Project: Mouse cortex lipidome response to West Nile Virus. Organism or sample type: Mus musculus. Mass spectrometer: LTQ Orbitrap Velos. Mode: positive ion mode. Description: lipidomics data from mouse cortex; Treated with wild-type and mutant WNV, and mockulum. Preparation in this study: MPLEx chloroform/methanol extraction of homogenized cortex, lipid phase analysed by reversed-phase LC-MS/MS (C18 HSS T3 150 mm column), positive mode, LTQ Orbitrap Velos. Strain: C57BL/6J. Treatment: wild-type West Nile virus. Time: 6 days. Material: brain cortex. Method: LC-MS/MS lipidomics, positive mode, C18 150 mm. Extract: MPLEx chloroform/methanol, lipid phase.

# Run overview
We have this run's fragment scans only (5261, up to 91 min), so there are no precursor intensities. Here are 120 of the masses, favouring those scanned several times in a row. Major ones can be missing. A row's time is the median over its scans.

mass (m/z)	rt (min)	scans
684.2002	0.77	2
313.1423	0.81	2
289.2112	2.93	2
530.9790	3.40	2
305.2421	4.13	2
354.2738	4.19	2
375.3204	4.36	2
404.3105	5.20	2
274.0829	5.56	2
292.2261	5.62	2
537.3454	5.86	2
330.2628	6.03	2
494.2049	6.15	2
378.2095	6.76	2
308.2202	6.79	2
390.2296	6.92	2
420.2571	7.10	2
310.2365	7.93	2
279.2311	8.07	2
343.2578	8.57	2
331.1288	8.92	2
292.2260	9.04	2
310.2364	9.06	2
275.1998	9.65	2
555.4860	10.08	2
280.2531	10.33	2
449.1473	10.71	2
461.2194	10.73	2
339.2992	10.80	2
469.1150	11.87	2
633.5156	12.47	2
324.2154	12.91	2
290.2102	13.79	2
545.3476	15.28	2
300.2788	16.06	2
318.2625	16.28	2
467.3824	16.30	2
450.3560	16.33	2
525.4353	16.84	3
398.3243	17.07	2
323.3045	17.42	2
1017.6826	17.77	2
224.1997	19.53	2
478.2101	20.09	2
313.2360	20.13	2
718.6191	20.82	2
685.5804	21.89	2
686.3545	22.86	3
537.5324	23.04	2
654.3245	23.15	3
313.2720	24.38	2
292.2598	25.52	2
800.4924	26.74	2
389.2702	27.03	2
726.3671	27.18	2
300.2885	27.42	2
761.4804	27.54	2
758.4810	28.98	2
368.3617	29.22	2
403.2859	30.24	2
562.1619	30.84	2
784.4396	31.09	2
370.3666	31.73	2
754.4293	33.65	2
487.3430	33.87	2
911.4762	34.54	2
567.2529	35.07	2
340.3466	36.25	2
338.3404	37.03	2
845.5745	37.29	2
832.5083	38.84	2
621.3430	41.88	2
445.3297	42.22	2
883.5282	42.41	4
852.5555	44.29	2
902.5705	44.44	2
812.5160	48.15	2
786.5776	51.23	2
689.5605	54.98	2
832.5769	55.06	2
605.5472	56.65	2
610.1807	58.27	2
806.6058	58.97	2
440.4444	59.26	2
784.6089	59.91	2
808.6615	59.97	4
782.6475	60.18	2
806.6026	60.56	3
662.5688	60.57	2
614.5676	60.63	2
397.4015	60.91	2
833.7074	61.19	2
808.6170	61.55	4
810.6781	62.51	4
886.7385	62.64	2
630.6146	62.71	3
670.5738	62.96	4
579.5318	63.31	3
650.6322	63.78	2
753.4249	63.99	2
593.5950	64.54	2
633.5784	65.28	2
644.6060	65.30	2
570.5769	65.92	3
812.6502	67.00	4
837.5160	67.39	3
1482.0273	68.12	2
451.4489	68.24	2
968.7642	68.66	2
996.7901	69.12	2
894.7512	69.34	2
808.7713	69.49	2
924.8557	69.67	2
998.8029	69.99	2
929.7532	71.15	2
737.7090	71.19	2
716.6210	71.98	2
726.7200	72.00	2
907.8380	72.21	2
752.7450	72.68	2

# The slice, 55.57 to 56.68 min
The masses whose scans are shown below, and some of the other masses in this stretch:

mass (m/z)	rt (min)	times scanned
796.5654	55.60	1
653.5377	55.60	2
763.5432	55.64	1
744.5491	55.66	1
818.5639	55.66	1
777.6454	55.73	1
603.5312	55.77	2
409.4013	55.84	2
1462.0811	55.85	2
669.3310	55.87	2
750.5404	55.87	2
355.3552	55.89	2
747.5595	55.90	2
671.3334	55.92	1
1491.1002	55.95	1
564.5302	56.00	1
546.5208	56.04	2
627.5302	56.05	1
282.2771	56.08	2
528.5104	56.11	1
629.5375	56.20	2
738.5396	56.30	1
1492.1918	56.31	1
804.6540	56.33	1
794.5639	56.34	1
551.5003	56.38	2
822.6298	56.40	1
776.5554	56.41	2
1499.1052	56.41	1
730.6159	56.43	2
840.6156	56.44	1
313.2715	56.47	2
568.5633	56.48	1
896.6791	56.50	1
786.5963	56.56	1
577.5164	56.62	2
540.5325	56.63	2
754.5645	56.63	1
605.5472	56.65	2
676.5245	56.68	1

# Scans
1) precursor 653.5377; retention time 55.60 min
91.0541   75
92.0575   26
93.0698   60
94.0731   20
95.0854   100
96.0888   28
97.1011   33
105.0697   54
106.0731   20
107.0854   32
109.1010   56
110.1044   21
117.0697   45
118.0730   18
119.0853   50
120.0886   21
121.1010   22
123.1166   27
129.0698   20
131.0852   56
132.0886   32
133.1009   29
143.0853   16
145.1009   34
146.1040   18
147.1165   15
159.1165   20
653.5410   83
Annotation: Fragments with one fitting formula: 159.1165 C12H15+, 147.1165 C11H15+, 145.1009 C11H13+, 143.0853 C11H11+, 133.1009 C10H13+, 131.0852 C10H11+, 129.0698 C10H9+, 123.1166 C9H15+, 121.1010 C9H13+, 119.0853 C9H11+, 117.0697 C9H9+, 109.1010 C8H13+, 107.0854 C8H11+, 105.0697 C8H9+, 97.1011 C7H13+, 95.0854 C7H11+, 93.0698 C7H9+, 91.0541 C7H7+. Commonly read as 91.0541 (benzyl or tropylium), though other structures fit.

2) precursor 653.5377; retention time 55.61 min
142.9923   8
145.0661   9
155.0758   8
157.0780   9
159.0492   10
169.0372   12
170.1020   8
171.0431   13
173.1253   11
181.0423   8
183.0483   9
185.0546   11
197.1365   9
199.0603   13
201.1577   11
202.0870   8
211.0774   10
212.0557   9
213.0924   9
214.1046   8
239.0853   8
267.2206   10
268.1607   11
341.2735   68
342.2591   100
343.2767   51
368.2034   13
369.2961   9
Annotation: Best ion formula, uncertain: C43H71O4+. The selected precursor is its M+2 isotope peak.

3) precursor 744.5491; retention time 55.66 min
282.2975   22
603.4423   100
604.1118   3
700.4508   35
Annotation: Best ion formula, uncertain: C41H79NO8P+. A better scan would help confirm this.

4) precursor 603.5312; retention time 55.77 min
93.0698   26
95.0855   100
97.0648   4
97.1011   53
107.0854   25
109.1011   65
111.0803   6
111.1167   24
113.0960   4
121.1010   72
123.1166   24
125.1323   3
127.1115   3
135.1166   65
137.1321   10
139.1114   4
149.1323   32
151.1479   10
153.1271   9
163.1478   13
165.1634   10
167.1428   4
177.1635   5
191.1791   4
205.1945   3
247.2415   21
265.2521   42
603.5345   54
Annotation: The ion is C39H71O4+. (p = 1.00). Likely class: Glycerolipids.
Fragment ions:
- m/z 603.5345 C39H71O4+ precursor
- m/z 265.2521 C18H33O+
- m/z 247.2415 C18H31+
- m/z 177.1635 C13H21+
- m/z 165.1634 C12H21+
- m/z 163.1478 C12H19+
- m/z 153.1271 C10H17O+
- m/z 151.1479 C11H19+
- m/z 149.1323 C11H17+
- m/z 137.1321 C10H17+
- m/z 135.1166 C10H15+
- m/z 123.1166 C9H15+
- m/z 121.1010 C9H13+
- m/z 113.0960 C7H13O+
- m/z 111.1167 C8H15+
- m/z 111.0803 C7H11O+
- m/z 109.1011 C8H13+
- m/z 107.0854 C8H11+
- m/z 97.1011 C7H13+
- m/z 97.0648 C6H9O+
- m/z 95.0855 C7H11+
- m/z 93.0698 C7H9+

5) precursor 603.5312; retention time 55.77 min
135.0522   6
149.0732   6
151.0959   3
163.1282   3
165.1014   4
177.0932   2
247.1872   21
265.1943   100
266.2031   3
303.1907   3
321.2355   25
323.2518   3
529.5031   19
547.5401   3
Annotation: C39H71O4+; most likely C39H72O5 as [M+H-H2O]+. No structure assigned. (p = 0.90). Likely class: Glycerolipids. A better scan would help confirm this.
Fragment ions:
- m/z 265.1943 C20H25+

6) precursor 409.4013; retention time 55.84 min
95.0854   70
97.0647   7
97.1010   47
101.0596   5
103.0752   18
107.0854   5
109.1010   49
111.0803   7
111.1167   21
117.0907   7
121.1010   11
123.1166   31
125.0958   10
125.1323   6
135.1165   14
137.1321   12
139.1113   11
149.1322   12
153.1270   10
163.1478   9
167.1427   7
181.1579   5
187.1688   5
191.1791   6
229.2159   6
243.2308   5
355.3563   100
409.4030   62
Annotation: Tentative formulas, best first: C27H53O2+ 0.82. If right, neutral C27H52O2, [M+H]+. Assuming C27H53O2+: assigned ions: 355.3563 C23H47O2+, 243.2308 C15H31O2+, 229.2159 C14H29O2+, 191.1791 C14H23+, 187.1688 C11H23O2+, 181.1579 C12H21O+, 167.1427 C11H19O+, 163.1478 C12H19+, 153.1270 C10H17O+, 149.1322 C11H17+, 139.1113 C9H15O+, 137.1321 C10H17+, 135.1165 C10H15+, 125.1323 C9H17+, 125.0958 C8H13O+, 123.1166 C9H15+, 121.1010 C9H13+, 117.0907 C6H13O2+, 111.1167 C8H15+, 111.0803 C7H11O+, 109.1010 C8H13+, 107.0854 C8H11+, 103.0752 C5H11O2+, 101.0596 C5H9O2+, 97.1010 C7H13+, 97.0647 C6H9O+, 95.0854 C7H11+.

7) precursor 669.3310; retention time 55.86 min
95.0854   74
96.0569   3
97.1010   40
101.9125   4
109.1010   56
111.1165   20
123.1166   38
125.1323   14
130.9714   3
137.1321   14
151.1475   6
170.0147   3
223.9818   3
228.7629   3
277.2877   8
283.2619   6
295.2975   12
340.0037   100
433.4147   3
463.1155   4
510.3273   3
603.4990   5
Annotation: Fragments with one fitting formula: 151.1475 C11H19+, 137.1321 C10H17+, 125.1323 C9H17+, 123.1166 C9H15+, 111.1165 C8H15+, 109.1010 C8H13+, 97.1010 C7H13+, 95.0854 C7H11+.

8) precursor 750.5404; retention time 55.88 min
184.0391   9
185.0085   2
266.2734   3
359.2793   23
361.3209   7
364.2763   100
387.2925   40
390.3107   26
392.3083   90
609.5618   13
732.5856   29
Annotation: Best ion formula, uncertain: C43H77NO7P+. (p = 0.54).
Fragment ions:
- m/z 609.5618 C42H73O2+ (CH4NO5P lost)
- m/z 390.3107 C21H45NO3P+
- m/z 387.2925 C28H37N+•
- m/z 184.0391 C11H6NO2+

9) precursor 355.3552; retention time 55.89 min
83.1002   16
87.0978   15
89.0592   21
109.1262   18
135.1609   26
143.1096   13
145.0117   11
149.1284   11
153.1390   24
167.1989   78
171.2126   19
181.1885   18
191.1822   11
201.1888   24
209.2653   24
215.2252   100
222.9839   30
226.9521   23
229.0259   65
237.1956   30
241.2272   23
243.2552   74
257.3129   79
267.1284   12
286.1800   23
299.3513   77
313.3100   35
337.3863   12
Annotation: The ion is C23H47O2+. A better scan would help confirm this. Some main peaks are unassigned, so the spectrum may be mixed.

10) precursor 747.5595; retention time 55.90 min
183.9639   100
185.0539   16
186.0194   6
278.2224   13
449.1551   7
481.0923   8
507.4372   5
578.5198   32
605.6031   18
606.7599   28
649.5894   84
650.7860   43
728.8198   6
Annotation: A weak lead: PC 32:2, C40H76NO8P, [M+NH4]+. A better scan would help confirm this. (p = 0.67).
Fragment ions:
- m/z 649.5894 C40H77N2O4+ (H3PO4 lost)
- m/z 183.9639 C2H3NO7P+

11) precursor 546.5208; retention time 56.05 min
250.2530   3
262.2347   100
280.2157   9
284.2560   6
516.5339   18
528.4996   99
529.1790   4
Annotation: Best ion formula, uncertain: C36H68NO2+. A better scan would help confirm this. Some main peaks are unassigned, so the spectrum may be mixed.

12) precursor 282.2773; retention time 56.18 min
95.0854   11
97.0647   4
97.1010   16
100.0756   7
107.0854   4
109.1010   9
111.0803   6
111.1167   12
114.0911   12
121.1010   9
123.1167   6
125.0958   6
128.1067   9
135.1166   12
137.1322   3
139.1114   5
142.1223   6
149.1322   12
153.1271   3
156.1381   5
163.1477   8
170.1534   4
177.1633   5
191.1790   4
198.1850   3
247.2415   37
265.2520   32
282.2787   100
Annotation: A weak lead: FA 18:1 amide, C18H35NO, [M+H]+. (p = 0.51).
Fragment ions:
- m/z 282.2787 C18H36NO+ precursor
- m/z 265.2520 C18H33O+ (NH3 lost)
- m/z 247.2415 C18H31+ (H2O + NH3 lost)
- m/z 198.1850 C12H24NO+ (C6H12 lost)
- m/z 170.1534 C10H20NO+ (C8H16 lost)
- m/z 156.1381 C9H18NO+ (C9H18 lost)
- m/z 153.1271 C10H17O+ (C8H19N lost)
- m/z 149.1322 C11H17+
- m/z 142.1223 C8H16NO+ (C10H20 lost)
- m/z 139.1114 C9H15O+ (C9H21N lost)
- m/z 137.1322 C10H17+ (C8H19NO lost)
- m/z 135.1166 C10H15+
- m/z 128.1067 C7H14NO+ (C11H22 lost)
- m/z 125.0958 C8H13O+ (C10H23N lost)
- m/z 123.1167 C9H15+ (C9H21NO lost)
- m/z 121.1010 C9H13+
- m/z 114.0911 C6H12NO+ (C12H24 lost)
- m/z 111.1167 C8H15+ (C10H21NO lost)
- m/z 111.0803 C7H11O+ (C11H25N lost)
- m/z 109.1010 C8H13+ (C10H23NO lost)
- m/z 107.0854 C8H11+
- m/z 100.0756 C5H10NO+ (C13H26 lost)
- m/z 97.1010 C7H13+ (C11H23NO lost)
- m/z 97.0647 C6H9O+ (C12H27N lost)
- m/z 95.0854 C7H11+ (C11H25NO lost)

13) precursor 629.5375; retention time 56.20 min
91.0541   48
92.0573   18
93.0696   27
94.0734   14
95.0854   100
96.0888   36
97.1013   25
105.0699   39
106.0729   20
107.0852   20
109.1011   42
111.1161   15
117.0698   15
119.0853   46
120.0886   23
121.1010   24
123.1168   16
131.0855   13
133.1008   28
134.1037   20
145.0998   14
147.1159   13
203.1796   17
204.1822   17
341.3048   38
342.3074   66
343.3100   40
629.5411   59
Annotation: Fragments with one fitting formula: 147.1159 C11H15+, 133.1008 C10H13+, 131.0855 C10H11+, 123.1168 C9H15+, 121.1010 C9H13+, 119.0853 C9H11+, 117.0698 C9H9+, 111.1161 C8H15+, 109.1011 C8H13+, 107.0852 C8H11+, 105.0699 C8H9+, 97.1013 C7H13+, 95.0854 C7H11+, 93.0696 C7H9+, 91.0541 C7H7+. Commonly read as 91.0541 (benzyl or tropylium), though other structures fit.

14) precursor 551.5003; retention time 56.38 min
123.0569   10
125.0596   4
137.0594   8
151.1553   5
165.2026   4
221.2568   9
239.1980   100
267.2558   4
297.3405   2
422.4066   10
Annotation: Best ion formula, uncertain: C35H67O4+. A better scan would help confirm this.

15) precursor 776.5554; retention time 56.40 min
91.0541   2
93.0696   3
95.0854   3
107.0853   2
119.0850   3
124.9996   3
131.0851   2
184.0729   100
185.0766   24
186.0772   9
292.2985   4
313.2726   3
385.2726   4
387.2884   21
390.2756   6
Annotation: The ion is C45H79NO7P+. (p = 0.95). Likely class: Glycerophospholipids.
Fragment ions:
- m/z 390.2756 C20H41NO4P+
- m/z 387.2884 C25H39O3+
- m/z 184.0729 C5H15NO4P+

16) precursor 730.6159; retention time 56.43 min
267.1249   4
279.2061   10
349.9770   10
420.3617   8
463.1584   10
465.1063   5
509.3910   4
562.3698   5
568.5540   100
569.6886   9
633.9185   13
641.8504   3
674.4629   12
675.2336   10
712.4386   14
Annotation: The ion is C42H84NO8+. (p = 0.98). Likely class: Sphingolipids. A better scan would help confirm this.
Fragment ions:
- m/z 568.5540 C40H72O+•

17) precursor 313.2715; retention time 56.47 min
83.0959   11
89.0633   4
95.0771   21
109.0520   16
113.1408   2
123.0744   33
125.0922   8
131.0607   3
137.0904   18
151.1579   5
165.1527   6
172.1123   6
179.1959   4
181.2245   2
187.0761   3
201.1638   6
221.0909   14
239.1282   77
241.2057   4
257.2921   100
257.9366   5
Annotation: The ion is C19H37O3+. A better scan would help confirm this. Some main peaks are unassigned, so the spectrum may be mixed.

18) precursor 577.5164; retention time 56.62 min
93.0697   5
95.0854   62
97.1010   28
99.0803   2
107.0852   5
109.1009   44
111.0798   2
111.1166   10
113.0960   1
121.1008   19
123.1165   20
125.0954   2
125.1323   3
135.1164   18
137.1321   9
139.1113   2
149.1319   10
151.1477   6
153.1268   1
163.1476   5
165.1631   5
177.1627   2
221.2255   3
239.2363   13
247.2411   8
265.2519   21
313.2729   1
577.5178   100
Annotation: The ion is C37H69O4+. (p = 1.00). Likely class: Glycerolipids.
Fragment ions:
- m/z 577.5178 C37H69O4+ precursor
- m/z 265.2519 C18H33O+
- m/z 247.2411 C18H31+
- m/z 239.2363 C16H31O+
- m/z 221.2255 C16H29+
- m/z 165.1631 C12H21+
- m/z 163.1476 C12H19+
- m/z 151.1477 C11H19+
- m/z 149.1319 C11H17+
- m/z 137.1321 C10H17+
- m/z 135.1164 C10H15+
- m/z 125.1323 C9H17+
- m/z 123.1165 C9H15+
- m/z 121.1008 C9H13+
- m/z 111.1166 C8H15+
- m/z 109.1009 C8H13+
- m/z 107.0852 C8H11+
- m/z 97.1010 C7H13+
- m/z 95.0854 C7H11+
- m/z 93.0697 C7H9+

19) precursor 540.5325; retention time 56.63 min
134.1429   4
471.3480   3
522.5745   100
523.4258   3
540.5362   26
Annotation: Best ion formula, uncertain: C34H70NO3+. Some main peaks are unassigned, so the spectrum may be mixed.

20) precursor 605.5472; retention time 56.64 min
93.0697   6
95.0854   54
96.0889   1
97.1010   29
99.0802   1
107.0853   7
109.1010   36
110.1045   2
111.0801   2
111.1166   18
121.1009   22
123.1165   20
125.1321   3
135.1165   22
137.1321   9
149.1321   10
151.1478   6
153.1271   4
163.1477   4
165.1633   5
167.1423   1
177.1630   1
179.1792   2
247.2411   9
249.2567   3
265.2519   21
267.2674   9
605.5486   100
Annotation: C39H73O4+; most likely C39H74O5 as [M+H-H2O]+. No structure assigned. (p = 0.95). Likely class: Glycerolipids.
Fragment ions:
- m/z 605.5486 C39H73O4+ precursor
- m/z 267.2674 C18H35O+
- m/z 265.2519 C18H33O+
- m/z 249.2567 C18H33+
- m/z 247.2411 C18H31+
- m/z 165.1633 C12H21+
- m/z 163.1477 C12H19+
- m/z 153.1271 C10H17O+
- m/z 151.1478 C11H19+
- m/z 149.1321 C11H17+
- m/z 137.1321 C10H17+
- m/z 135.1165 C10H15+
- m/z 125.1321 C9H17+
- m/z 123.1165 C9H15+
- m/z 121.1009 C9H13+
- m/z 111.1166 C8H15+
- m/z 109.1010 C8H13+
- m/z 107.0853 C8H11+
- m/z 97.1010 C7H13+
- m/z 95.0854 C7H11+
- m/z 93.0697 C7H9+

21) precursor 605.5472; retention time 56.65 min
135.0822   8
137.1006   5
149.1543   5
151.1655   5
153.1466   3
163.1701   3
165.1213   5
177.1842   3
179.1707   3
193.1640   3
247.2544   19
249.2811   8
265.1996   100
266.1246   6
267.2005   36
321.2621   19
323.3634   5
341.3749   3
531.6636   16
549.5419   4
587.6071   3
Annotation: The ion is C39H73O4+. A better scan would help confirm this.

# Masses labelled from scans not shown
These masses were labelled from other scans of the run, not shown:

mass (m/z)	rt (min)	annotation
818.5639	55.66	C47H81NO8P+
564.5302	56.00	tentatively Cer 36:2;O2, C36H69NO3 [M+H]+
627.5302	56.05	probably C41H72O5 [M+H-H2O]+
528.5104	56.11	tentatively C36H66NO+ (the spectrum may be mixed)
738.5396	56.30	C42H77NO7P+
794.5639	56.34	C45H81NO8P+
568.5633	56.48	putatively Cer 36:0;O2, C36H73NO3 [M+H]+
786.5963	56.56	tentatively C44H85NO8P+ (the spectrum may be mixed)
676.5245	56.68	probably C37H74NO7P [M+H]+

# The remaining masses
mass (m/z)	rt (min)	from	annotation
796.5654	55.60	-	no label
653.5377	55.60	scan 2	perhaps an isotope peak of C43H71O4+
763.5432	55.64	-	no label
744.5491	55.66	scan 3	tentatively C41H79NO8P+
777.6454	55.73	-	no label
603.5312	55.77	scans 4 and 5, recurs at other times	probably C39H72O5 [M+H-H2O]+ (perhaps background, or a peak's tail)
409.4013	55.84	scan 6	no label
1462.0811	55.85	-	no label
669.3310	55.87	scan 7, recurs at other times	no label (perhaps background, or a peak's tail)
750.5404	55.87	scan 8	tentatively C43H77NO7P+
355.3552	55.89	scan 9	probably C23H47O2+ (the spectrum may be mixed)
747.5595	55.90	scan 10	tentatively PC 32:2, C40H76NO8P [M+NH4]+
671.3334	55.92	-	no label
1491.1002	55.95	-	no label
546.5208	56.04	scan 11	tentatively C36H68NO2+ (the spectrum may be mixed)
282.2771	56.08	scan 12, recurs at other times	tentatively FA 18:1 amide, C18H35NO [M+H]+, usually a lab contaminant (perhaps background, or a peak's tail)
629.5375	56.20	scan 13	no label
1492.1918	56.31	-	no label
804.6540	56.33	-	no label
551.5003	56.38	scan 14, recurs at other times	tentatively C35H67O4+ (perhaps background, or a peak's tail)
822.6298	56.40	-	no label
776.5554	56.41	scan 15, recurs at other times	C45H79NO7P+ (perhaps background, or a peak's tail)
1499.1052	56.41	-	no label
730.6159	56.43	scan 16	probably C42H84NO8+
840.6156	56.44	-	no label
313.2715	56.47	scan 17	probably C19H37O3+ (the spectrum may be mixed)
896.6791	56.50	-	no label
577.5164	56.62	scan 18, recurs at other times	C37H69O4+ (perhaps background, or a peak's tail)
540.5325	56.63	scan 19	tentatively C34H70NO3+ (the spectrum may be mixed)
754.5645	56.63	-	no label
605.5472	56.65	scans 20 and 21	probably C39H74O5 [M+H-H2O]+